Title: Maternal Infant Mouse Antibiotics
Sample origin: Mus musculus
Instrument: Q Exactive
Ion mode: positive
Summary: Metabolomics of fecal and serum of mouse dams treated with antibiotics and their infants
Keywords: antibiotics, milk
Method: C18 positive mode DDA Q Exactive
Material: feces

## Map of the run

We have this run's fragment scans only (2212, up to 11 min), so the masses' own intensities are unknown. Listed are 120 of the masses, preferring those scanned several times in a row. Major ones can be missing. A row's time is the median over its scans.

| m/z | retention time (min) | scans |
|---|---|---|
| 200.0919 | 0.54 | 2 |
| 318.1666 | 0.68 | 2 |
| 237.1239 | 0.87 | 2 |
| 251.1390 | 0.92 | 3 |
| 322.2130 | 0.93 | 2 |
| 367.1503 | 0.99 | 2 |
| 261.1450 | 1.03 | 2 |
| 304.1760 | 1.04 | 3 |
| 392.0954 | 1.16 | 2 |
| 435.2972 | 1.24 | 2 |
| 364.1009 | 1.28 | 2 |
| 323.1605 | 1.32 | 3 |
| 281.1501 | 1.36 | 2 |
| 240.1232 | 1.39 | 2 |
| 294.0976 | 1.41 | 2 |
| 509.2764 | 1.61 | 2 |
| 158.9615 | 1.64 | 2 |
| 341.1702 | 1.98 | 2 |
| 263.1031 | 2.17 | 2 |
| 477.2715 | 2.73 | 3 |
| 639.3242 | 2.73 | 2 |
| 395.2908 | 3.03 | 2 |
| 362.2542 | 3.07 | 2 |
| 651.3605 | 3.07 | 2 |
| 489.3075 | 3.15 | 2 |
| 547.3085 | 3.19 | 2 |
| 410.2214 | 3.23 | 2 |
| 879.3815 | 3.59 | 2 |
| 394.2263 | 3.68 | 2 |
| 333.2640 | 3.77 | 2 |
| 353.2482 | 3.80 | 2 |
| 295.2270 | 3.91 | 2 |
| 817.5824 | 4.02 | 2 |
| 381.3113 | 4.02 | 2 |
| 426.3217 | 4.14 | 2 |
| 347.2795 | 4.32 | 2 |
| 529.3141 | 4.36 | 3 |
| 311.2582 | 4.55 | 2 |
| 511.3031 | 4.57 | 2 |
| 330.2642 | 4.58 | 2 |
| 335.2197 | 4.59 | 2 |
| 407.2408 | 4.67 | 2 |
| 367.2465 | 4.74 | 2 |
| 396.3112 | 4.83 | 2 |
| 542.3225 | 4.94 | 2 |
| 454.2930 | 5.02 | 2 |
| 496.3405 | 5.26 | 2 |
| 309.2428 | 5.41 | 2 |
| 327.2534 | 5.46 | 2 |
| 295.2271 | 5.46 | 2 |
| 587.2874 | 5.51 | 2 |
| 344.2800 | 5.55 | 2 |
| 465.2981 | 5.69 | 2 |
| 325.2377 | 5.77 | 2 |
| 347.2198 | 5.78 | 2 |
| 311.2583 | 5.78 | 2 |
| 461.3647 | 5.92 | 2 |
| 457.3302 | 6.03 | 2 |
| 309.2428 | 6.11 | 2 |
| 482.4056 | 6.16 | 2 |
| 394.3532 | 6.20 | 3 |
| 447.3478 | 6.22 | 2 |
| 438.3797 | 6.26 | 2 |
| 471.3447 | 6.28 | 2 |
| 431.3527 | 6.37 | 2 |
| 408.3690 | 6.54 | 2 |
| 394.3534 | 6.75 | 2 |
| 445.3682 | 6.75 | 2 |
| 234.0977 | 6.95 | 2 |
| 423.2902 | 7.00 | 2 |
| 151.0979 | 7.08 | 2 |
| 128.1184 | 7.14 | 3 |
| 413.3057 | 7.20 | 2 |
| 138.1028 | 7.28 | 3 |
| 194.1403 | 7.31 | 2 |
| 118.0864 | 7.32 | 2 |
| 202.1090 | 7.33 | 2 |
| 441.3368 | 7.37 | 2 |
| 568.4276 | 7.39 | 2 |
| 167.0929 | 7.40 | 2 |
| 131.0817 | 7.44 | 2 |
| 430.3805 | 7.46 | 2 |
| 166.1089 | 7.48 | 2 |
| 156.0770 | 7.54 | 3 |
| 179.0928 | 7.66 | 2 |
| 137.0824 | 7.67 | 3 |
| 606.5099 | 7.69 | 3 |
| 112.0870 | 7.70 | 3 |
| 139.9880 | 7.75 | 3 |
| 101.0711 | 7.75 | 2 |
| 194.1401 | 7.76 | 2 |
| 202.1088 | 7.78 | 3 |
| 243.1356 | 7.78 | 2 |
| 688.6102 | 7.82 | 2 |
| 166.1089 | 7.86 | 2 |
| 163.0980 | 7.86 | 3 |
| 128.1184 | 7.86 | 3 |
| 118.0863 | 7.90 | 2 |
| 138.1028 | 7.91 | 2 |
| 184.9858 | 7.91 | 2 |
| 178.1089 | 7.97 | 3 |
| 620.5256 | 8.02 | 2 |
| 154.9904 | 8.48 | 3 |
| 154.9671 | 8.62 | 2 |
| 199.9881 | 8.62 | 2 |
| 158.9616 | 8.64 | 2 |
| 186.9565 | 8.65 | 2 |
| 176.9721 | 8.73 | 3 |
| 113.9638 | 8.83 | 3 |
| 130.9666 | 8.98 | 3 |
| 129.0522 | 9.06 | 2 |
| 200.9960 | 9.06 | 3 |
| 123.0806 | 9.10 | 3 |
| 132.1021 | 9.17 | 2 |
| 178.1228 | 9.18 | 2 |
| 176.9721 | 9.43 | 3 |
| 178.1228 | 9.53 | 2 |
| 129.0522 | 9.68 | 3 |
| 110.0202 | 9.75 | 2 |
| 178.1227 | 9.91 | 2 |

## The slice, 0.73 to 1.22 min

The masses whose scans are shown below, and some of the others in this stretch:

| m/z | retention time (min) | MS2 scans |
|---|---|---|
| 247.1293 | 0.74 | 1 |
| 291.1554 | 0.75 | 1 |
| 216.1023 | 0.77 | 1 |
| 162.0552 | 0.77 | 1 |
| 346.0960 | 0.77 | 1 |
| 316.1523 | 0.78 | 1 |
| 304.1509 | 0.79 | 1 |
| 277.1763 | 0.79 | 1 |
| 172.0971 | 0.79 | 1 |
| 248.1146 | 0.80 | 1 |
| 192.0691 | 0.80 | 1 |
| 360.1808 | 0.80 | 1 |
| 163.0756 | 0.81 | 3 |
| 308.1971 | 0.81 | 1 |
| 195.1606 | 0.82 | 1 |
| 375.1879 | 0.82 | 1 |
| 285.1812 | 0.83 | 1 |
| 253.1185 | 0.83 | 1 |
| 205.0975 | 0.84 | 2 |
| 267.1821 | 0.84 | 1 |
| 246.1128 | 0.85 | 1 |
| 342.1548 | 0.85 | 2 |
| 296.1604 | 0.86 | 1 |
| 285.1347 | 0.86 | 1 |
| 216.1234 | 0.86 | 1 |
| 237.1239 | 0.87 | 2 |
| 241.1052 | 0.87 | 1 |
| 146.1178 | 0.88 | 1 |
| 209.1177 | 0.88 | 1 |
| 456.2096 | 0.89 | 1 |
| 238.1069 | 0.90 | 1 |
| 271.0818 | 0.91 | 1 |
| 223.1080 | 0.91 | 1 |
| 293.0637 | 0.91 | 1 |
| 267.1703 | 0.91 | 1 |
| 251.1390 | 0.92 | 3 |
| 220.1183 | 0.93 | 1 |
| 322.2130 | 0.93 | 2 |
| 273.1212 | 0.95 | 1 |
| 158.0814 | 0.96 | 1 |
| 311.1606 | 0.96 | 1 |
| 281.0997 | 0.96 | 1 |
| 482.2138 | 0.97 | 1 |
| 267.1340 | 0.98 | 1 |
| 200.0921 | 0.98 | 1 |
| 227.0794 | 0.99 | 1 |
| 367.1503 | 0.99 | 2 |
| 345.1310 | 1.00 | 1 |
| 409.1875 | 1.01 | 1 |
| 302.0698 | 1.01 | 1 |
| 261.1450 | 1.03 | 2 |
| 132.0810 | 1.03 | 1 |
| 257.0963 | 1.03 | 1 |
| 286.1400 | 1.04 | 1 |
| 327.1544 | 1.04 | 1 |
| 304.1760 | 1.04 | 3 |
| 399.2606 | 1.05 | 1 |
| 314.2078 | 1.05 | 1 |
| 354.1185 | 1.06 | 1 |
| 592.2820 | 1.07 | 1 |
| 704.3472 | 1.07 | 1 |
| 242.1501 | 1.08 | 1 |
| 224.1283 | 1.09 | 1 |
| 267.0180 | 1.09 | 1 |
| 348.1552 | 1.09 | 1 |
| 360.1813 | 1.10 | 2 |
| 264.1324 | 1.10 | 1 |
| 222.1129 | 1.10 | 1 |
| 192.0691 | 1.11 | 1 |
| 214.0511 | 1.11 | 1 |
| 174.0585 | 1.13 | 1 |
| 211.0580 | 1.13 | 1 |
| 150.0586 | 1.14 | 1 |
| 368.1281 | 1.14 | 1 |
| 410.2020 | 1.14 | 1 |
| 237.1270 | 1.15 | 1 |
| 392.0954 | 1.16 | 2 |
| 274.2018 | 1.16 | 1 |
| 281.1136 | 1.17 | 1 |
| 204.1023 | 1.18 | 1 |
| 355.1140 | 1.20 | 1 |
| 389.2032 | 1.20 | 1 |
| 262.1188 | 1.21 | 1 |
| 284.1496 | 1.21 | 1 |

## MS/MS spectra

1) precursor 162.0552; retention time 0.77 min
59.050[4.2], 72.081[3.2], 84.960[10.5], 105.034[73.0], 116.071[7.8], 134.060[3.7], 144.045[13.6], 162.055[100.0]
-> Ion formula C9H8NO2+; adduct and structure open. Confidence 1.00.
Annotated peaks: m/z 162.055 C9H8NO2+ precursor | m/z 144.045 C9H6NO+ loss of H2O | m/z 134.060 C8H8NO+ loss of CO | m/z 105.034 C7H5O+ loss of C2H3NO

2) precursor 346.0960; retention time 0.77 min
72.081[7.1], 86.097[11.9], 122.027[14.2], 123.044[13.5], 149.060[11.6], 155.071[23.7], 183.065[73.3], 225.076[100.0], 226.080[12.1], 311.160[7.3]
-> Likely formula C14H19NO7S ([M+H]+, ion C14H20NO7S+). Confidence 0.97.
Annotated peaks: m/z 225.076 C11H13O5+ loss of C3H7NO2S | m/z 183.065 C9H11O4+ loss of C5H9NO3S | m/z 155.071 C8H11O3+ loss of C6H9NO4S | m/z 149.060 C9H9O2+ loss of C5H11NO5S | m/z 123.044 C7H7O2+ | m/z 122.027 C3H8NO2S+ | m/z 86.097 C5H12N+ | m/z 72.081 C4H10N+
Chance of each structure for C14H19NO7S [M+H]+: 0.19 COc1cc(C(CC(=O)O)SCC(N)C(=O)O)cc(OC)c1O (in silico) | 0.81 not listed

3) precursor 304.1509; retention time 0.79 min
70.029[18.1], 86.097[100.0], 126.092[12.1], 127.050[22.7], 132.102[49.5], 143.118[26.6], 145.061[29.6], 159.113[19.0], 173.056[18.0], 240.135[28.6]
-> Likely formula C12H21N3O6 ([M+H]+, ion C12H22N3O6+). Confidence 0.95.
Annotated peaks: m/z 240.135 C11H18N3O3+ loss of CH2O2 + H2O | m/z 173.056 C6H9N2O4+ loss of C6H13NO2 | m/z 159.113 C7H15N2O2+ loss of C5H7NO4 | m/z 145.061 C5H9N2O3+ loss of C7H13NO3 | m/z 143.118 C7H15N2O+ loss of C5H7NO5 | m/z 132.102 C6H14NO2+ loss of C6H8N2O4 | m/z 127.050 C5H7N2O2+ loss of C7H15NO4 | m/z 126.092 C7H12NO+ loss of C5H10N2O5 | m/z 86.097 C5H12N+ | m/z 70.029 C3H4NO+
Chance of each structure for C12H21N3O6 [M+H]+: 0.16 Asp-Gly-Leu, CC(C)CC(NC(=O)CNC(=O)C(N)CC(=O)O)C(=O)O | 0.09 Asp-Gly-Ile, CCC(C)C(NC(=O)CNC(=O)C(N)CC(=O)O)C(=O)O | 0.75 not listed

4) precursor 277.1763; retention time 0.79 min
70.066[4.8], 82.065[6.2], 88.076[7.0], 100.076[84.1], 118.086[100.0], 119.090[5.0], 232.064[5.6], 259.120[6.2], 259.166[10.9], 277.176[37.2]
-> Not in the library, but it fragments like 2-Amino-4-ethoxy-3-hydroxybutanoic acid (CCOCC(O)C(N)C(=O)O) offset by +113.0841 = +C6H11NO. That gives C12H24N2O5 ([M+H]+). The link is tentative.
Annotated peaks: m/z 277.176 C12H25N2O5+ precursor | m/z 259.166 C12H23N2O4+ loss of H2O | m/z 118.086 C5H12NO2+ loss of C7H13NO3 | m/z 100.076 C5H10NO+ loss of C7H15NO4 | m/z 88.076 C4H10NO+ loss of C8H15NO4 | m/z 82.065 C5H8N+ loss of C7H17NO5 | m/z 70.066 C4H8N+

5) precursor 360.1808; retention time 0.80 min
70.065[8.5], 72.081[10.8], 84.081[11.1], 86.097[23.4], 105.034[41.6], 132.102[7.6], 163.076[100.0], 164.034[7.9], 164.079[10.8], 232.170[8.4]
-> Ion formula C20H26NO5+; adduct and structure open. Confidence 0.99.
Annotated peaks: m/z 232.170 C15H22NO+ loss of C5H4O4 | m/z 164.034 C8H6NO3+ loss of C12H20O2 | m/z 163.076 C10H11O2+ loss of C10H15NO3 | m/z 105.034 C7H5O+

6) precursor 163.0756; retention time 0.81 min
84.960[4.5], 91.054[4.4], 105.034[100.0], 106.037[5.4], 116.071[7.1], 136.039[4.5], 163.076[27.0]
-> Ion formula C10H11O2+; adduct and structure open. Possibly formed in the source. Confidence 1.00.
Annotated peaks: m/z 163.076 C10H11O2+ precursor | m/z 105.034 C7H5O+ loss of C3H6O | m/z 91.054 C7H7+ loss of C3H4O2

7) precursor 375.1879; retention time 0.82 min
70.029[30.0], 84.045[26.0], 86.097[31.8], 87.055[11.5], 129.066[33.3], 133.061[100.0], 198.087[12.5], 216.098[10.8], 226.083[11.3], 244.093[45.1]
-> Likely formula C15H26N4O7 ([M+H]+, ion C15H27N4O7+). Confidence 0.98.
Annotated peaks: m/z 244.093 C9H14N3O5+ loss of C6H13NO2 | m/z 226.083 C9H12N3O4+ loss of C6H15NO3 | m/z 216.098 C8H14N3O4+ loss of C7H13NO3 | m/z 198.087 C8H12N3O3+ loss of C7H15NO4 | m/z 133.061 C4H9N2O3+ | m/z 129.066 C5H9N2O2+ | m/z 87.055 C3H7N2O+ | m/z 86.097 C5H12N+ | m/z 84.045 C4H6NO+ | m/z 70.029 C3H4NO+

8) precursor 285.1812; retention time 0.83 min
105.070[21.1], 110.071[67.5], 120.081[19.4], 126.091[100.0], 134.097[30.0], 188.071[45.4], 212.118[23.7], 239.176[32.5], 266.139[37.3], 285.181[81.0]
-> Ion formula C14H25N2O4+; adduct and structure open. Confidence 0.92.
Annotated peaks: m/z 285.181 C14H25N2O4+ precursor | m/z 239.176 C13H23N2O2+ loss of CH2O2 | m/z 134.097 C9H12N+ loss of C5H13NO4 | m/z 126.091 C7H12NO+ loss of C7H13NO3 | m/z 120.081 C8H10N+ loss of C6H15NO4 | m/z 105.070 C8H9+ loss of C6H16N2O4

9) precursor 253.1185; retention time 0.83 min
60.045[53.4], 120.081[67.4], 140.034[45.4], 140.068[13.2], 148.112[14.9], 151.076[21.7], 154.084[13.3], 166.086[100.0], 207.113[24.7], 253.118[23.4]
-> C12H16N2O4, [M+H]+: Ser-phe or an isomer (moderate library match). NC(CO)C(=O)NC(Cc1ccccc1)C(=O)O.
Annotated peaks: m/z 253.118 C12H17N2O4+ precursor | m/z 207.113 C11H15N2O2+ loss of CH2O2 | m/z 166.086 C9H12NO2+ loss of C3H5NO2 | m/z 120.081 C8H10N+ loss of C4H7NO4 | m/z 60.045 C2H6NO+ loss of C10H11NO3

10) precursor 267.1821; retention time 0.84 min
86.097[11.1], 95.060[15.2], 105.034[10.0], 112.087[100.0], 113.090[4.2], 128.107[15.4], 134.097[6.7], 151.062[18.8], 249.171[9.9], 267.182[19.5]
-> Likely formula C13H22N4O2 ([M+H]+, ion C13H23N4O2+). Confidence 0.93. Class: Carboxylic acids and derivatives.
Annotated peaks: m/z 267.182 C13H23N4O2+ precursor | m/z 249.171 C13H21N4O+ loss of H2O | m/z 151.062 C6H7N4O+ loss of C7H16O | m/z 134.097 C9H12N+ loss of C4H11N3O2 | m/z 128.107 C7H14NO+ loss of C6H9N3O | m/z 112.087 C5H10N3+ loss of C8H13NO2 | m/z 105.034 C7H5O+ loss of C6H18N4O | m/z 95.060 C5H7N2+ loss of C8H16N2O2 | m/z 86.097 C5H12N+ loss of C8H11N3O2
Chance of each structure for C13H22N4O2 [M+H]+: 0.05 CC(=O)NC(CC(C)C)C(=O)NCCc1cnc[nH]1 (in silico) | 0.03 CCC(=O)NC(C(=O)NCCc1cnc[nH]1)C(C)C (in silico) | 0.03 CCC(C)C(NC(C)=O)C(=O)NCCc1cnc[nH]1 (in silico) | 0.89 not listed

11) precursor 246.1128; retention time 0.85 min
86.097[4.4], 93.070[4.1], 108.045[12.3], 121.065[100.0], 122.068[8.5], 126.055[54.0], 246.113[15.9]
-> Best ion formula, uncertain: C14H16NO3+. Confidence 0.83.
Annotated peaks: m/z 246.113 C14H16NO3+ precursor | m/z 126.055 C6H8NO2+ loss of C8H8O | m/z 121.065 C8H9O+ loss of C6H7NO2 | m/z 108.045 C6H6NO+ loss of C8H10O2 | m/z 93.070 C7H9+ loss of C7H7NO3

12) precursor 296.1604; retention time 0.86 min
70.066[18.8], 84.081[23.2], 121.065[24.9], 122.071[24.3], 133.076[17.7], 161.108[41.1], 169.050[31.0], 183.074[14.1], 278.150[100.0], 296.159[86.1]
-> Best formula C14H21N3O4 as [M+H]+; not identified further.
Annotated peaks: m/z 296.159 C14H22N3O4+ precursor | m/z 278.150 C14H20N3O3+ loss of H2O | m/z 169.050 C8H9O4+ loss of C6H13N3 | m/z 161.108 C10H13N2+ loss of C4H9NO4 | m/z 133.076 C8H9N2+ loss of C6H13NO4 | m/z 122.071 C6H8N3+ loss of C8H14O4 | m/z 121.065 C8H9O+ loss of C6H13N3O3 | m/z 84.081 C5H10N+ | m/z 70.066 C4H8N+

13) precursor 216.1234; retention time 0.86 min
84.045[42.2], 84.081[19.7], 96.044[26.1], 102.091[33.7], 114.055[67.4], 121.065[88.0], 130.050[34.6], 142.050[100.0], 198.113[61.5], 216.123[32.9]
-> Likely formula C10H17NO4 ([M+H]+, ion C10H18NO4+). Confidence 0.96.
Annotated peaks: m/z 216.123 C10H18NO4+ precursor | m/z 198.113 C10H16NO3+ loss of H2O | m/z 142.050 C6H8NO3+ loss of C4H10O | m/z 130.050 C5H8NO3+ loss of C5H10O | m/z 121.065 C8H9O+ | m/z 114.055 C5H8NO2+ loss of C5H10O2 | m/z 102.091 C5H12NO+ loss of C5H6O3 | m/z 96.044 C5H6NO+ loss of C5H12O3 | m/z 84.081 C5H10N+ loss of C5H8O4 | m/z 84.045 C4H6NO+ loss of C6H12O3
Chance of each structure for C10H17NO4 [M+H]+: 0.42 CC(C)(O)CCN1C(=O)CCC1C(=O)O | 0.58 not listed

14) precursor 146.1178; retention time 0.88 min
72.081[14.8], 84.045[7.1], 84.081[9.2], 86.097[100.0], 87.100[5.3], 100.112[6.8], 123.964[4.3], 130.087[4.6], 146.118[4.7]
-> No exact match. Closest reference: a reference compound, CCNC(CCCC(=O)O)C(=O)O ([M+H]+ 190.1074), shifted by -43.9898 (-CO2). That gives C7H15NO2 ([M+H]+). The formula is firmer than the structure.
Annotated peaks: m/z 146.118 C7H16NO2+ precursor | m/z 130.087 C6H12NO2+ loss of CH4 | m/z 100.112 C6H14N+ loss of CH2O2 | m/z 86.097 C5H12N+ loss of C2H4O2 | m/z 84.081 C5H10N+ loss of C2H6O2 | m/z 84.045 C4H6NO+ | m/z 72.081 C4H10N+ loss of C3H6O2

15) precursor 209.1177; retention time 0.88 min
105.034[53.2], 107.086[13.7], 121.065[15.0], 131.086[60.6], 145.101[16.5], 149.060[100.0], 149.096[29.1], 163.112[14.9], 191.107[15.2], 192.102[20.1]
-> Ion formula C12H17O3+; adduct and structure open. Confidence 0.99.
Annotated peaks: m/z 191.107 C12H15O2+ loss of H2O | m/z 163.112 C11H15O+ loss of CH2O2 | m/z 149.096 C10H13O+ loss of C2H4O2 | m/z 149.060 C9H9O2+ loss of C3H8O | m/z 145.101 C11H13+ loss of CH2O2 + H2O | m/z 131.086 C10H11+ loss of C2H6O3 | m/z 121.065 C8H9O+ loss of C4H8O2 | m/z 107.086 C8H11+ loss of C4H6O3 | m/z 105.034 C7H5O+ loss of C5H12O2

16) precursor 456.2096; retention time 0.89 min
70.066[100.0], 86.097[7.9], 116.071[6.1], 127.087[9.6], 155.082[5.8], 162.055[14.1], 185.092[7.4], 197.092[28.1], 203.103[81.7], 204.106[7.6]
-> Likely formula C19H29N5O8 ([M+H]+, ion C19H30N5O8+). Confidence 0.97.
Annotated peaks: m/z 203.103 C8H15N2O4+ | m/z 197.092 C9H13N2O3+ | m/z 185.092 C8H13N2O3+ | m/z 162.055 C9H8NO2+ | m/z 155.082 C7H11N2O2+ | m/z 127.087 C6H11N2O+ | m/z 116.071 C5H10NO2+ | m/z 86.097 C5H12N+ | m/z 70.066 C4H8N+
Chance of each structure for C19H29N5O8 [M+H]+: 0.13 CC(=O)NCC(=O)N1CCCC1C(=O)NCC(=O)N1CCCC1C(=O)NC(CO)C(=O)O (in silico) | 0.87 not listed

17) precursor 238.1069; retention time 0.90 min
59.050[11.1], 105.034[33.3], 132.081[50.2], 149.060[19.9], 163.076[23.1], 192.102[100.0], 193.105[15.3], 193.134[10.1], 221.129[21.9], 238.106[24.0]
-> Likely formula C12H15NO4 ([M+H]+, ion C12H16NO4+). Confidence 0.97. Class: Carboxylic acids and derivatives.
Annotated peaks: m/z 238.106 C12H16NO4+ precursor | m/z 192.102 C11H14NO2+ loss of CH2O2 | m/z 163.076 C10H11O2+ loss of C2H5NO2 | m/z 149.060 C9H9O2+ loss of C3H7NO2 | m/z 132.081 C9H10N+ loss of C3H6O4 | m/z 105.034 C7H5O+ loss of C5H11NO3 | m/z 59.050 C3H7O+ loss of C9H9NO3

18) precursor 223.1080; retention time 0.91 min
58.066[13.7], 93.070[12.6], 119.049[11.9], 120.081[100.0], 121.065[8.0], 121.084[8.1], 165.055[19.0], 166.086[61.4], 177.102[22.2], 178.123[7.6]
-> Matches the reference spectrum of Glycyl-L-phenylalanine. Formula C11H14N2O3, ion [M+H]+, structure NCC(=O)NC(Cc1ccccc1)C(=O)O.
Annotated peaks: m/z 177.102 C10H13N2O+ loss of CH2O2 | m/z 166.086 C9H12NO2+ (piece *NC(Cc1ccccc1)C(=O)O) | m/z 165.055 C9H9O3+ loss of C2H6N2 | m/z 121.065 C8H9O+ loss of C3H6N2O2 | m/z 120.081 C8H10N+ phenylalanine immonium | m/z 119.049 C8H7O+ loss of C3H8N2O2 | m/z 93.070 C7H9+ (piece *Cc1ccccc1) | m/z 58.066 C3H8N+ loss of C8H7NO3

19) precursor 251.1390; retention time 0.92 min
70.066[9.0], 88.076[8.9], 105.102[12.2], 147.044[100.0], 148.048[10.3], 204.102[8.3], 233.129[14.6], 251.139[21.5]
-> Likely formula C13H18N2O3 ([M+H]+, ion C13H19N2O3+). Confidence 0.99.
Annotated peaks: m/z 251.139 C13H19N2O3+ precursor | m/z 233.129 C13H17N2O2+ loss of H2O | m/z 204.102 C12H14NO2+ loss of CH5NO | m/z 147.044 C9H7O2+ loss of C4H12N2O | m/z 105.102 C4H13N2O+ loss of C9H6O2 | m/z 88.076 C4H10NO+ loss of C9H9NO2 | m/z 70.066 C4H8N+ loss of C9H11NO3
Chance of each structure for C13H18N2O3 [M+H]+: 0.33 1-Coumaroyl-2-hydroxyputrescine, NCCC(O)CNC(=O)C=Cc1ccc(O)cc1 | 0.67 not listed

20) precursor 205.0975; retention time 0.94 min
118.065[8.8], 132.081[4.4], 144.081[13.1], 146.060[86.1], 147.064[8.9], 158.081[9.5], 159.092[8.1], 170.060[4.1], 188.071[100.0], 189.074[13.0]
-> C11H12N2O2, seen as [M+H]+. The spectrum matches Tryptophan, O=C(O)C(N)Cc1c[nH]c2ccccc12 (MSI level 2). Alternative with the same formula: O=C(O)CNCc1c[nH]c2ccccc12.
Annotated peaks: m/z 188.071 C11H10NO2+ loss of NH3 | m/z 170.060 C11H8NO+ loss of H2O + NH3 | m/z 159.092 C10H11N2+ loss of CH2O2 | m/z 146.060 C9H8NO+ loss of C2H5NO | m/z 144.081 C10H10N+ loss of CH3NO2 | m/z 132.081 C9H10N+ loss of C2H3NO2 | m/z 118.065 C8H8N+ loss of C3H5NO2

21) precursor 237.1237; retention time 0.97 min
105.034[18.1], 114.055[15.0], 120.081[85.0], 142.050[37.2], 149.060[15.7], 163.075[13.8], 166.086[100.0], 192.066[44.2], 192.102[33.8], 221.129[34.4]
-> Ion formula C12H17N2O3+; adduct and structure open. Confidence 1.00.
Annotated peaks: m/z 192.102 C11H14NO2+ loss of CH3NO | m/z 192.066 C10H10NO3+ loss of C2H7N | m/z 166.086 C9H12NO2+ loss of C3H5NO | m/z 163.075 C10H11O2+ loss of C2H6N2O | m/z 149.060 C9H9O2+ loss of C3H8N2O | m/z 142.050 C6H8NO3+ loss of C6H9N | m/z 120.081 C8H10N+ loss of C4H7NO3 | m/z 114.055 C5H8NO2+ loss of C7H9NO | m/z 105.034 C7H5O+ loss of C5H12N2O2

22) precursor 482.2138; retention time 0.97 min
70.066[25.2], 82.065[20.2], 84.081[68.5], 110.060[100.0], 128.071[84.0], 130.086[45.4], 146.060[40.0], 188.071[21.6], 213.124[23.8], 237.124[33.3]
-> Fragments with one fitting formula: 130.086 C6H12NO2+, 128.071 C6H10NO2+, 110.060 C6H8NO+, 84.081 C5H10N+, 82.065 C5H8N+, 70.066 C4H8N+. Commonly read as 84.081 (lysine or pipecolate immonium), 70.066 (proline immonium), though other structures fit. Formula candidates: C22H32N3O9+, score 0.43. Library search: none.

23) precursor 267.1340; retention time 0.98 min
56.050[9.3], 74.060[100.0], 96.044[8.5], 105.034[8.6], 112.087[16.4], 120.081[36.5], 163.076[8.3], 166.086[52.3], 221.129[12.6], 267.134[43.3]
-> [M+H]+ of C13H18N2O4. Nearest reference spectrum H-Thr-Phe-OH, C(Cc1ccccc1)(NC(=O)C(N)C(C)O)C(=O)O; the fit is partial, so an isomer is as likely.
Annotated peaks: m/z 267.134 C13H19N2O4+ precursor | m/z 221.129 C12H17N2O2+ loss of CH2O2 | m/z 166.086 C9H12NO2+ loss of C4H7NO2 | m/z 120.081 C8H10N+ loss of C5H9NO4 | m/z 74.060 C3H8NO+ loss of C10H11NO3 | m/z 56.050 C3H6N+

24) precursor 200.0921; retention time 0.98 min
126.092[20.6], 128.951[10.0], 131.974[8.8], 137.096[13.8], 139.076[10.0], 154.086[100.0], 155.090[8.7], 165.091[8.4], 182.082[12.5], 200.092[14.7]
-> Likely formula C9H13NO4 ([M+H]+, ion C9H14NO4+). Confidence 0.73.
Annotated peaks: m/z 200.092 C9H14NO4+ precursor | m/z 182.082 C9H12NO3+ loss of H2O | m/z 154.086 C8H12NO2+ loss of CH2O2 | m/z 139.076 C8H11O2+ loss of CH3NO2 | m/z 126.092 C7H12NO+ loss of C2H2O3
Chance of each structure for C9H13NO4 [M+H]+: 0.09 5,5-dimethyl-3,4-dihydro-2H-pyridine-2,6-dicarboxylic acid, CC1(C)CCC(C(=O)O)N=C1C(=O)O | 0.07 Anticapsin, NC(CC1CCC(=O)C2OC12)C(=O)O | 0.84 not listed

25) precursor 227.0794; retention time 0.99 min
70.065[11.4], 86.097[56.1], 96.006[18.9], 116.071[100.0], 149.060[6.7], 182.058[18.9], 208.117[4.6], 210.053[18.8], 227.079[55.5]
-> Tentatively Tryptophan, NC(Cc1c[nH]c2ccccc12)C(=O)O (C11H12N2O2, [M+Na]+). Confidence 0.57.
Annotated peaks: m/z 227.079 C11H12N2NaO2+ precursor | m/z 210.053 C11H9NNaO2+ loss of NH3 | m/z 182.058 C10H9NNaO+ loss of CH3NO | m/z 149.060 C9H9O2+ loss of C2H3N2Na | m/z 116.071 C5H10NO2+ loss of C6H2NNa | m/z 96.006 C2H3NNaO2+ loss of C9H9N | m/z 70.065 C4H8N+ loss of C7H4NNaO2
Chance of each structure for C11H12N2O2 [M+Na]+: 0.57 Tryptophan, NC(Cc1c[nH]c2ccccc12)C(=O)O | 0.43 not listed

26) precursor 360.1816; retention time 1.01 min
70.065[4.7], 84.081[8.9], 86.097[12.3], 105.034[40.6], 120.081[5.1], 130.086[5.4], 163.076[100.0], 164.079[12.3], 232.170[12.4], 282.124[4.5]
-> Tentatively Di(propylene glycol) dibenzoate, CC(COCC(C)OC(=O)c1ccccc1)OC(=O)c1ccccc1 (C20H22O5, [M+NH4]+). Confidence 0.59.
Annotated peaks: m/z 232.170 C15H22NO+ loss of C5H4O4 | m/z 163.076 C10H11O2+ loss of C10H15NO3 | m/z 105.034 C7H5O+
Chance of each structure for C20H22O5 [M+NH4]+: 0.59 Di(propylene glycol) dibenzoate, CC(COCC(C)OC(=O)c1ccccc1)OC(=O)c1ccccc1 | 0.14 2-(2-benzoyloxypropoxy)propyl benzoate, CC(COC(=O)c1ccccc1)OCC(C)OC(=O)c1ccccc1 | 0.06 2-(1-benzoyloxypropan-2-yloxy)propyl benzoate, CC(COC(=O)c1ccccc1)OC(C)COC(=O)c1ccccc1 | 0.04 3-(3-benzoyloxypropoxy)propyl benzoate, O=C(OCCCOCCCOC(=O)c1ccccc1)c1ccccc1 | 0.17 not listed

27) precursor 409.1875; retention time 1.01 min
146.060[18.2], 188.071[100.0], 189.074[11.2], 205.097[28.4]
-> Appears at about the same time as scan 25, and the two masses fit one molecule, C11H12N2O2, as [M+Na]+ there and [2M+H]+ here. That would make the ion C22H25N4O4+.
Annotated peaks: m/z 205.097 C11H13N2O2+ | m/z 188.071 C11H10NO2+ | m/z 146.060 C9H8NO+

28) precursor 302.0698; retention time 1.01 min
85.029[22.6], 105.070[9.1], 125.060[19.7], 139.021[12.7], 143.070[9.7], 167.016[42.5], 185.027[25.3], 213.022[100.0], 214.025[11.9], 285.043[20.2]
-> Ion formula C12H16NO6S+; adduct and structure open. Confidence 0.98.
Annotated peaks: m/z 285.043 C12H13O6S+ loss of NH3 | m/z 213.022 C9H9O4S+ loss of C3H7NO2 | m/z 185.027 C8H9O3S+ loss of C4H7NO3 | m/z 167.016 C8H7O2S+ loss of C4H9NO4 | m/z 143.070 C7H11O3+ loss of C5H5NO3S | m/z 139.021 C7H7OS+ loss of C5H9NO5 | m/z 125.060 C7H9O2+ loss of C5H7NO4S | m/z 105.070 C8H9+ loss of C4H7NO6S | m/z 85.029 C4H5O2+

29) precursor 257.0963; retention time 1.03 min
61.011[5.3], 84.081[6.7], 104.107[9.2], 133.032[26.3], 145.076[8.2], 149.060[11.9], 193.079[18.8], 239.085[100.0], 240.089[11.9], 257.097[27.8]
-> Ion formula C11H17N2O3S+; adduct and structure open. Confidence 0.97.
Annotated peaks: m/z 257.097 C11H17N2O3S+ precursor | m/z 239.085 C11H15N2O2S+ loss of H2O | m/z 193.079 C10H13N2S+ loss of CH2O2 + H2O | m/z 149.060 C9H9O2+ loss of C2H8N2OS | m/z 145.076 C9H9N2+ | m/z 133.032 C5H9O2S+ loss of C6H8N2O | m/z 104.107 C5H14NO+ loss of C6H3NO2S | m/z 84.081 C5H10N+ loss of C6H7NO3S | m/z 61.011 C2H5S+ loss of C9H12N2O3

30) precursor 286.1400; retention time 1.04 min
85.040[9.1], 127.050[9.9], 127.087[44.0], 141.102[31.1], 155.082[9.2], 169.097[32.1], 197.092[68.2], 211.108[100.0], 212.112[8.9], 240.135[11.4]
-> Best ion formula, uncertain: C12H20N3O5+. Confidence 0.78.
Annotated peaks: m/z 240.135 C11H18N3O3+ loss of CH2O2 | m/z 211.108 C10H15N2O3+ loss of C2H5NO2 | m/z 197.092 C9H13N2O3+ loss of C3H7NO2 | m/z 169.097 C8H13N2O2+ loss of C4H7NO3 | m/z 155.082 C7H11N2O2+ loss of C5H9NO3 | m/z 141.102 C7H13N2O+ loss of C5H7NO4 | m/z 127.087 C6H11N2O+ loss of C6H9NO4 | m/z 127.050 C5H7N2O2+ loss of C7H13NO3 | m/z 85.040 C3H5N2O+

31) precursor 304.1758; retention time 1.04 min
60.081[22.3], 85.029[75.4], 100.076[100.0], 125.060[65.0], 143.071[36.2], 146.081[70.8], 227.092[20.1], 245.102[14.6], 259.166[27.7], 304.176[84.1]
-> acylcarnitine; CAR 7:1;O2; C14H25NO6; [M+H]+.
Annotated peaks: m/z 304.176 C14H26NO6+ precursor | m/z 245.102 C11H17O6+ loss of C3H9N | m/z 227.092 C11H15O5+ | m/z 146.081 C6H12NO3+ loss of C8H14O3 | m/z 143.071 C7H11O3+ loss of C7H15NO3 | m/z 125.060 C7H9O2+ loss of C7H17NO4 | m/z 100.076 C5H10NO+ | m/z 85.029 C4H5O2+ | m/z 60.081 C3H10N+

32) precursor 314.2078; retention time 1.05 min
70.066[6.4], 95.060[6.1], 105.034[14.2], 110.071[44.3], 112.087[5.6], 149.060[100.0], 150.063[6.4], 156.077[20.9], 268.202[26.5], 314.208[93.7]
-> Likely formula C15H27N3O4 ([M+H]+, ion C15H28N3O4+). Confidence 0.95.
Annotated peaks: m/z 314.208 C15H28N3O4+ precursor | m/z 268.202 C14H26N3O2+ loss of CH2O2 | m/z 156.077 C6H10N3O2+ loss of C9H18O2 | m/z 149.060 C9H9O2+ | m/z 112.087 C5H10N3+ | m/z 110.071 C5H8N3+ | m/z 105.034 C7H5O+ | m/z 95.060 C5H7N2+ | m/z 70.066 C4H8N+
Chance of each structure for C15H27N3O4 [M+H]+: 0.28 Val-Val-Pro, CC(C)C(N)C(=O)NC(C(=O)N1CCCC1C(=O)O)C(C)C | 0.72 not listed

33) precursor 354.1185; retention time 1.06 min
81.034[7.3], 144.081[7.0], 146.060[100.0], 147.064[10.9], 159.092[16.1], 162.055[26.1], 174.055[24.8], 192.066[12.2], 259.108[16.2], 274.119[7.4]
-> Likely formula C16H19NO8 ([M+H]+, ion C16H20NO8+). Confidence 0.98.
Annotated peaks: m/z 192.066 C10H10NO3+ loss of C6H10O5 | m/z 174.055 C10H8NO2+ loss of C6H12O6 | m/z 162.055 C9H8NO2+ loss of C7H12O6 | m/z 146.060 C9H8NO+ | m/z 144.081 C10H10N+ | m/z 81.034 C5H5O+
Chance of each structure for C16H19NO8 [M+H]+: 0.12 O=C(Cc1c[nH]c2ccc(O)cc12)OC1C(O)C(O)C(O)C(O)C1O (in silico) | 0.07 2-oxindole-3-acetyl-glucose, O=C(CC1C(=O)Nc2ccccc21)OC1OC(CO)C(O)C(O)C1O | 0.81 not listed

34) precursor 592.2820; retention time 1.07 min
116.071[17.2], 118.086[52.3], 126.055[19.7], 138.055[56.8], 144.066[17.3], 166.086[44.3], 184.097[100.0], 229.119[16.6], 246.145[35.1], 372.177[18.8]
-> Fragments with one fitting formula: 144.066 C6H10NO3+, 138.055 C7H8NO2+, 126.055 C6H8NO2+, 118.086 C5H12NO2+, 116.071 C5H10NO2+. No confident formula. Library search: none.

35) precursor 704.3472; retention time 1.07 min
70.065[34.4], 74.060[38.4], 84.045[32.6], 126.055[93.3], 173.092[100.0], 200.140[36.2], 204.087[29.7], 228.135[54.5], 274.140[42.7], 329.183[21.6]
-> Likely formula C29H49N7O13 ([M+H]+, ion C29H50N7O13+). Confidence 0.93. Class: Carboxylic acids and derivatives.
Annotated peaks: m/z 329.183 C14H25N4O5+ | m/z 274.140 C11H20N3O5+ | m/z 228.135 C10H18N3O3+ | m/z 204.087 C8H14NO5+ | m/z 200.140 C9H18N3O2+ | m/z 173.092 C7H13N2O3+ | m/z 126.055 C6H8NO2+ | m/z 84.045 C4H6NO+ | m/z 74.060 C3H8NO+ | m/z 70.065 C4H8N+

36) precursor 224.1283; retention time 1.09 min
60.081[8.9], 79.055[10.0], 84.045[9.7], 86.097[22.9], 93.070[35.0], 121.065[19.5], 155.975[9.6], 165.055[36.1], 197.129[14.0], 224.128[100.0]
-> Ion formula C12H18NO3+; adduct and structure open. Confidence 0.95.
Annotated peaks: m/z 224.128 C12H18NO3+ precursor | m/z 165.055 C9H9O3+ loss of C3H9N | m/z 121.065 C8H9O+ loss of C4H9NO2 | m/z 93.070 C7H9+ loss of C5H9NO3 | m/z 86.097 C5H12N+ loss of C7H6O3 | m/z 84.045 C4H6NO+ loss of C8H12O2 | m/z 79.055 C6H7+ loss of C6H11NO3 | m/z 60.081 C3H10N+ loss of C9H8O3

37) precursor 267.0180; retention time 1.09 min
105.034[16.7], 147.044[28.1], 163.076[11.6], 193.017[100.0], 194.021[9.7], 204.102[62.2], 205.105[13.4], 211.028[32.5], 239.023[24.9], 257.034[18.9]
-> Precursor loses CO to 239.023, C2H2O3 to 193.017. No confident formula. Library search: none.

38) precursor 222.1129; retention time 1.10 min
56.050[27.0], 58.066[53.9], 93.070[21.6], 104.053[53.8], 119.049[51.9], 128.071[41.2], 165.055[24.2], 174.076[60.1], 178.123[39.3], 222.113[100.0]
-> Best ion formula, uncertain: C12H16NO3+. Confidence 0.59.
Annotated peaks: m/z 222.113 C12H16NO3+ precursor | m/z 178.123 C11H16NO+ loss of CO2 | m/z 165.055 C9H9O3+ loss of C3H7N | m/z 128.071 C6H10NO2+ loss of C6H6O | m/z 119.049 C8H7O+ loss of C4H9NO2 | m/z 93.070 C7H9+ loss of C5H7NO3 | m/z 58.066 C3H8N+ loss of C9H8O3 | m/z 56.050 C3H6N+ loss of C9H10O3

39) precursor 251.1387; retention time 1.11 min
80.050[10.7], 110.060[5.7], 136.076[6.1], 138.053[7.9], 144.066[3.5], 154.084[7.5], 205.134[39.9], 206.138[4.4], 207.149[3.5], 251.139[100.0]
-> Best ion formula, uncertain: C13H19N2O3+. This scan alone may not settle the call. Confidence 0.78.
Annotated peaks: m/z 251.139 C13H19N2O3+ precursor | m/z 207.149 C12H19N2O+ loss of CO2 | m/z 205.134 C12H17N2O+ loss of CH2O2 | m/z 144.066 C6H10NO3+ loss of C7H9N | m/z 136.076 C8H10NO+ loss of C5H9NO2 | m/z 110.060 C6H8NO+ loss of C7H11NO2 | m/z 80.050 C5H6N+ loss of C8H13NO3

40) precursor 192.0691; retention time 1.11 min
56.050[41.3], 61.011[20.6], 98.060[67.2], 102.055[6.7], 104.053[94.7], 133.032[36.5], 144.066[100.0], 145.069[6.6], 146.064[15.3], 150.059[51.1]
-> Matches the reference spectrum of N-acetyl-dl-methionine. Formula C7H13NO3S, ion [M+H]+, structure CSCCC(NC(C)=O)C(=O)O. Could also be CCCC(=O)NC(CS)C(=O)O.
Annotated peaks: m/z 150.059 C5H12NO2S+ loss of C2H2O | m/z 146.064 C6H12NOS+ loss of CH2O2 | m/z 144.066 C6H10NO3+ loss of CH4S | m/z 133.032 C5H9O2S+ loss of C2H5NO | m/z 104.053 C4H10NS+ loss of C3H4O3 | m/z 102.055 C4H8NO2+ loss of C3H6OS | m/z 98.060 C5H8NO+ loss of C2H6O2S | m/z 61.011 C2H5S+ loss of C5H9NO3 | m/z 56.050 C3H6N+ loss of C4H8O3S

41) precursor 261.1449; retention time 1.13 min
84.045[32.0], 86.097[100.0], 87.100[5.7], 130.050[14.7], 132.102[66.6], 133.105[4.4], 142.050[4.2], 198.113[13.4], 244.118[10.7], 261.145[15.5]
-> gamma-Glutamylleucine, C11H20N2O5, [M+H]+, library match (level 2). SMILES C(N)(CCC(O)=NC(CC(C)C)C(=O)O)C(=O)O Isomers are not excluded.
Annotated peaks: m/z 261.145 C11H21N2O5+ precursor | m/z 244.118 C11H18NO5+ loss of NH3 | m/z 198.113 C10H16NO3+ loss of CH5NO2 | m/z 142.050 C6H8NO3+ loss of C5H13NO2 | m/z 132.102 C6H14NO2+ loss of C5H7NO3 | m/z 130.050 C5H8NO3+ loss of C6H13NO2 | m/z 86.097 C5H12N+ loss of C6H9NO5 | m/z 84.045 C4H6NO+ loss of C7H15NO4

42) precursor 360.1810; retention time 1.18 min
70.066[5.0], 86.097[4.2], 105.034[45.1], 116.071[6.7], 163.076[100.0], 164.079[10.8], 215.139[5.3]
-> Tentatively Di(propylene glycol) dibenzoate, CC(COCC(C)OC(=O)c1ccccc1)OC(=O)c1ccccc1 (C20H22O5, [M+NH4]+). Confidence 0.61.
Annotated peaks: m/z 163.076 C10H11O2+ loss of C10H15NO3 | m/z 105.034 C7H5O+
Chance of each structure for C20H22O5 [M+NH4]+: 0.61 Di(propylene glycol) dibenzoate, CC(COCC(C)OC(=O)c1ccccc1)OC(=O)c1ccccc1 | 0.14 2-(2-benzoyloxypropoxy)propyl benzoate, CC(COC(=O)c1ccccc1)OCC(C)OC(=O)c1ccccc1 | 0.06 2-(1-benzoyloxypropan-2-yloxy)propyl benzoate, CC(COC(=O)c1ccccc1)OC(C)COC(=O)c1ccccc1 | 0.04 3-(3-benzoyloxypropoxy)propyl benzoate, O=C(OCCCOCCCOC(=O)c1ccccc1)c1ccccc1 | 0.15 not listed

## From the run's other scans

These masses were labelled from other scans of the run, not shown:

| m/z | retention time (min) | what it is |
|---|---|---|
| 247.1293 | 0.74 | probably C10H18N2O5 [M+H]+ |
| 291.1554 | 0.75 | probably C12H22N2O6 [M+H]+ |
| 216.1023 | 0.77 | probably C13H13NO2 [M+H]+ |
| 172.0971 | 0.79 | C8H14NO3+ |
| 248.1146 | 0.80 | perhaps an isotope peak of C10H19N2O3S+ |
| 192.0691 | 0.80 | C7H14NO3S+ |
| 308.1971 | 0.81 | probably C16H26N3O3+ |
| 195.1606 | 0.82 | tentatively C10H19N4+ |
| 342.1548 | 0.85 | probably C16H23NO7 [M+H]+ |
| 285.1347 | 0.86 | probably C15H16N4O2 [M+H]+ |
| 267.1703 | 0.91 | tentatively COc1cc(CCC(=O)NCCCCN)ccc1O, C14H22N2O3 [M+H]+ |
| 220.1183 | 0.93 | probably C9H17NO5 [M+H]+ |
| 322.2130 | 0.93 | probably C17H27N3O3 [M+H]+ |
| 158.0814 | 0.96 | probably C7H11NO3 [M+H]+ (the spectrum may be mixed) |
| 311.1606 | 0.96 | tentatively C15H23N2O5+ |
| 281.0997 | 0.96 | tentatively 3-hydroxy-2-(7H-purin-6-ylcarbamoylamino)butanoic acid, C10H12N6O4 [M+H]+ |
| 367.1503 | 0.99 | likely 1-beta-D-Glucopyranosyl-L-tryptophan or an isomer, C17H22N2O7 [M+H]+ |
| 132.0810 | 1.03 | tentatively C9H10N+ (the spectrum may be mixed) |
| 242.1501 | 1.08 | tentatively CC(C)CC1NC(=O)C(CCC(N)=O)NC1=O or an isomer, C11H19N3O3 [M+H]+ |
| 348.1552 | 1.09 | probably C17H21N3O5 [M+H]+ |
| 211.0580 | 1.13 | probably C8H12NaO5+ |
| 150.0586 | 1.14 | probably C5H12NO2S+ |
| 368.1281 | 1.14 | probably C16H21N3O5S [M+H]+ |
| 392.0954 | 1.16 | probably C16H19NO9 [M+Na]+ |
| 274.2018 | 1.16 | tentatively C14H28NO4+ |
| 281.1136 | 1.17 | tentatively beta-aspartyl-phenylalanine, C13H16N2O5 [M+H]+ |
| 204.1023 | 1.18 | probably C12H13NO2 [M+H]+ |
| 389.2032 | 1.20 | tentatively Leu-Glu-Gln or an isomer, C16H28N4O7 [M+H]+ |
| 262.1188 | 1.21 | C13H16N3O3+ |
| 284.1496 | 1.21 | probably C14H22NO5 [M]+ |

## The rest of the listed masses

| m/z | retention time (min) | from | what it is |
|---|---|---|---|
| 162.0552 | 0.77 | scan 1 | C9H8NO2+ |
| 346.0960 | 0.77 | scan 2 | probably C14H19NO7S [M+H]+ |
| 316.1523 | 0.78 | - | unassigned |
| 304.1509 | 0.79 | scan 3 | probably C12H21N3O6 [M+H]+ |
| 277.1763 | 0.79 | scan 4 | probably C12H24N2O5 [M+H]+ |
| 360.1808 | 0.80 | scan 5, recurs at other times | C20H26NO5+ (perhaps background, or a peak's tail) |
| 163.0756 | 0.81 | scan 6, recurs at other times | C10H11O2+ (perhaps background, or a peak's tail) |
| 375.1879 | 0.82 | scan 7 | probably C15H26N4O7 [M+H]+ |
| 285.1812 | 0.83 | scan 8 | C14H25N2O4+ |
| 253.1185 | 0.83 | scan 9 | tentatively Ser-phe or an isomer, C12H16N2O4 [M+H]+ |
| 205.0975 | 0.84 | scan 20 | putatively Tryptophan or an isomer, C11H12N2O2 [M+H]+ |
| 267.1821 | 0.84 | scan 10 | probably C13H22N4O2 [M+H]+ |
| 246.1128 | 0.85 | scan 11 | tentatively C14H16NO3+ |
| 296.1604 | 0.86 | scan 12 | probably C14H21N3O4 [M+H]+ |
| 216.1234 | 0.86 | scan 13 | probably C10H17NO4 [M+H]+ |
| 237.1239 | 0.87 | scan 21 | C12H17N2O3+ |
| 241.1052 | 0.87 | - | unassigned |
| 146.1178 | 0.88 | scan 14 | probably C7H15NO2 [M+H]+ |
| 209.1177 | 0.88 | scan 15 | C12H17O3+ |
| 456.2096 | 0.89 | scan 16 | probably C19H29N5O8 [M+H]+ |
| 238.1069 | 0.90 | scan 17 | probably C12H15NO4 [M+H]+ |
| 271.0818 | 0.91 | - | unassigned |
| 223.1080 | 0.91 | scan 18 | putatively Glycyl-L-phenylalanine, C11H14N2O3 [M+H]+ |
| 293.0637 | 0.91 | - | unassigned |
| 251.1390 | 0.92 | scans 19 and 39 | probably C13H18N2O3 [M+H]+ |
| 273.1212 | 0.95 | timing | probably [M+Na]+ of the molecule that gives 251.1390 (C13H18N2O3) |
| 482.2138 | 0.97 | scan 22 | unassigned |
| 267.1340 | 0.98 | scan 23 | tentatively H-Thr-Phe-OH or an isomer, C13H18N2O4 [M+H]+ |
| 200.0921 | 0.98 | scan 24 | probably C9H13NO4 [M+H]+ |
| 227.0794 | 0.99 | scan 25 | tentatively Tryptophan, C11H12N2O2 [M+Na]+ |
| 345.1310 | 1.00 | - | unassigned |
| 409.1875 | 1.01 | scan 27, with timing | probably [2M+H]+ of the molecule that gives 227.0794 (tentatively Tryptophan) |
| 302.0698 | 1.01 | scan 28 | C12H16NO6S+ |
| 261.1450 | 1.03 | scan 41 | putatively gamma-Glutamylleucine or an isomer, C11H20N2O5 [M+H]+ |
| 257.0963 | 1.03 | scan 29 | C11H17N2O3S+ |
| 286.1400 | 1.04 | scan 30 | tentatively C12H20N3O5+ |
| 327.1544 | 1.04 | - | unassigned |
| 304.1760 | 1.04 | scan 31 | CAR 7:1;O2, C14H25NO6 [M+H]+ |
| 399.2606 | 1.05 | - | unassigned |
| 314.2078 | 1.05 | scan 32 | probably C15H27N3O4 [M+H]+ |
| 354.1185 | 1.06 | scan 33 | probably C16H19NO8 [M+H]+ |
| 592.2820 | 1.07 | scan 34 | unassigned |
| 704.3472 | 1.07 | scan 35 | probably C29H49N7O13 [M+H]+ |
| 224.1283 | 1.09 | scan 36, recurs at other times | C12H18NO3+ (perhaps background, or a peak's tail) |
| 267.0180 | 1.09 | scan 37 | unassigned |
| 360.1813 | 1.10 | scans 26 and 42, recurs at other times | tentatively Di(propylene glycol) dibenzoate, C20H22O5 [M+NH4]+, usually a lab contaminant (perhaps background, or a peak's tail) |
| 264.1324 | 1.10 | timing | probably [M+Na]+ of the molecule that gives 242.1501 (tentatively CC(C)CC1NC(=O)C(CCC(N)=O)NC1=O or an isomer) |
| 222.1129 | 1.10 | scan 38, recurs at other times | tentatively C12H16NO3+ (perhaps background, or a peak's tail) |
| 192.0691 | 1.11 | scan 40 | putatively N-acetyl-dl-methionine or an isomer, C7H13NO3S [M+H]+ |
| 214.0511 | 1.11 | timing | probably [M+Na]+ of the molecule that gives 192.0691 (putatively N-acetyl-dl-methionine or an isomer) |
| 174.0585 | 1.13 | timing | probably [M+H-H2O]+ of the molecule that gives 192.0691 (putatively N-acetyl-dl-methionine or an isomer) |
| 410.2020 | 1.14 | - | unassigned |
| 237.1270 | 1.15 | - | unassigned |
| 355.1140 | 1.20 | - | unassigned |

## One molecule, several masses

- At 0.92 min, 2 masses probably come from one molecule, C13H18N2O3: 251.1390 [M+H]+ and 273.1212 [M+Na]+.
- At 0.99 min, 2 masses probably come from one molecule, tentatively Tryptophan (C11H12N2O2): 227.0794 [M+Na]+ and 409.1875 [2M+H]+.
- At 1.08 min, 2 masses probably come from one molecule, tentatively CC(C)CC1NC(=O)C(CCC(N)=O)NC1=O or an isomer (C11H19N3O3): 242.1501 [M+H]+ and 264.1324 [M+Na]+.
- At 1.11 min, 3 masses probably come from one molecule, putatively N-acetyl-dl-methionine or an isomer (C7H13NO3S): 192.0691 [M+H]+, 214.0511 [M+Na]+ and 174.0585 [M+H-H2O]+.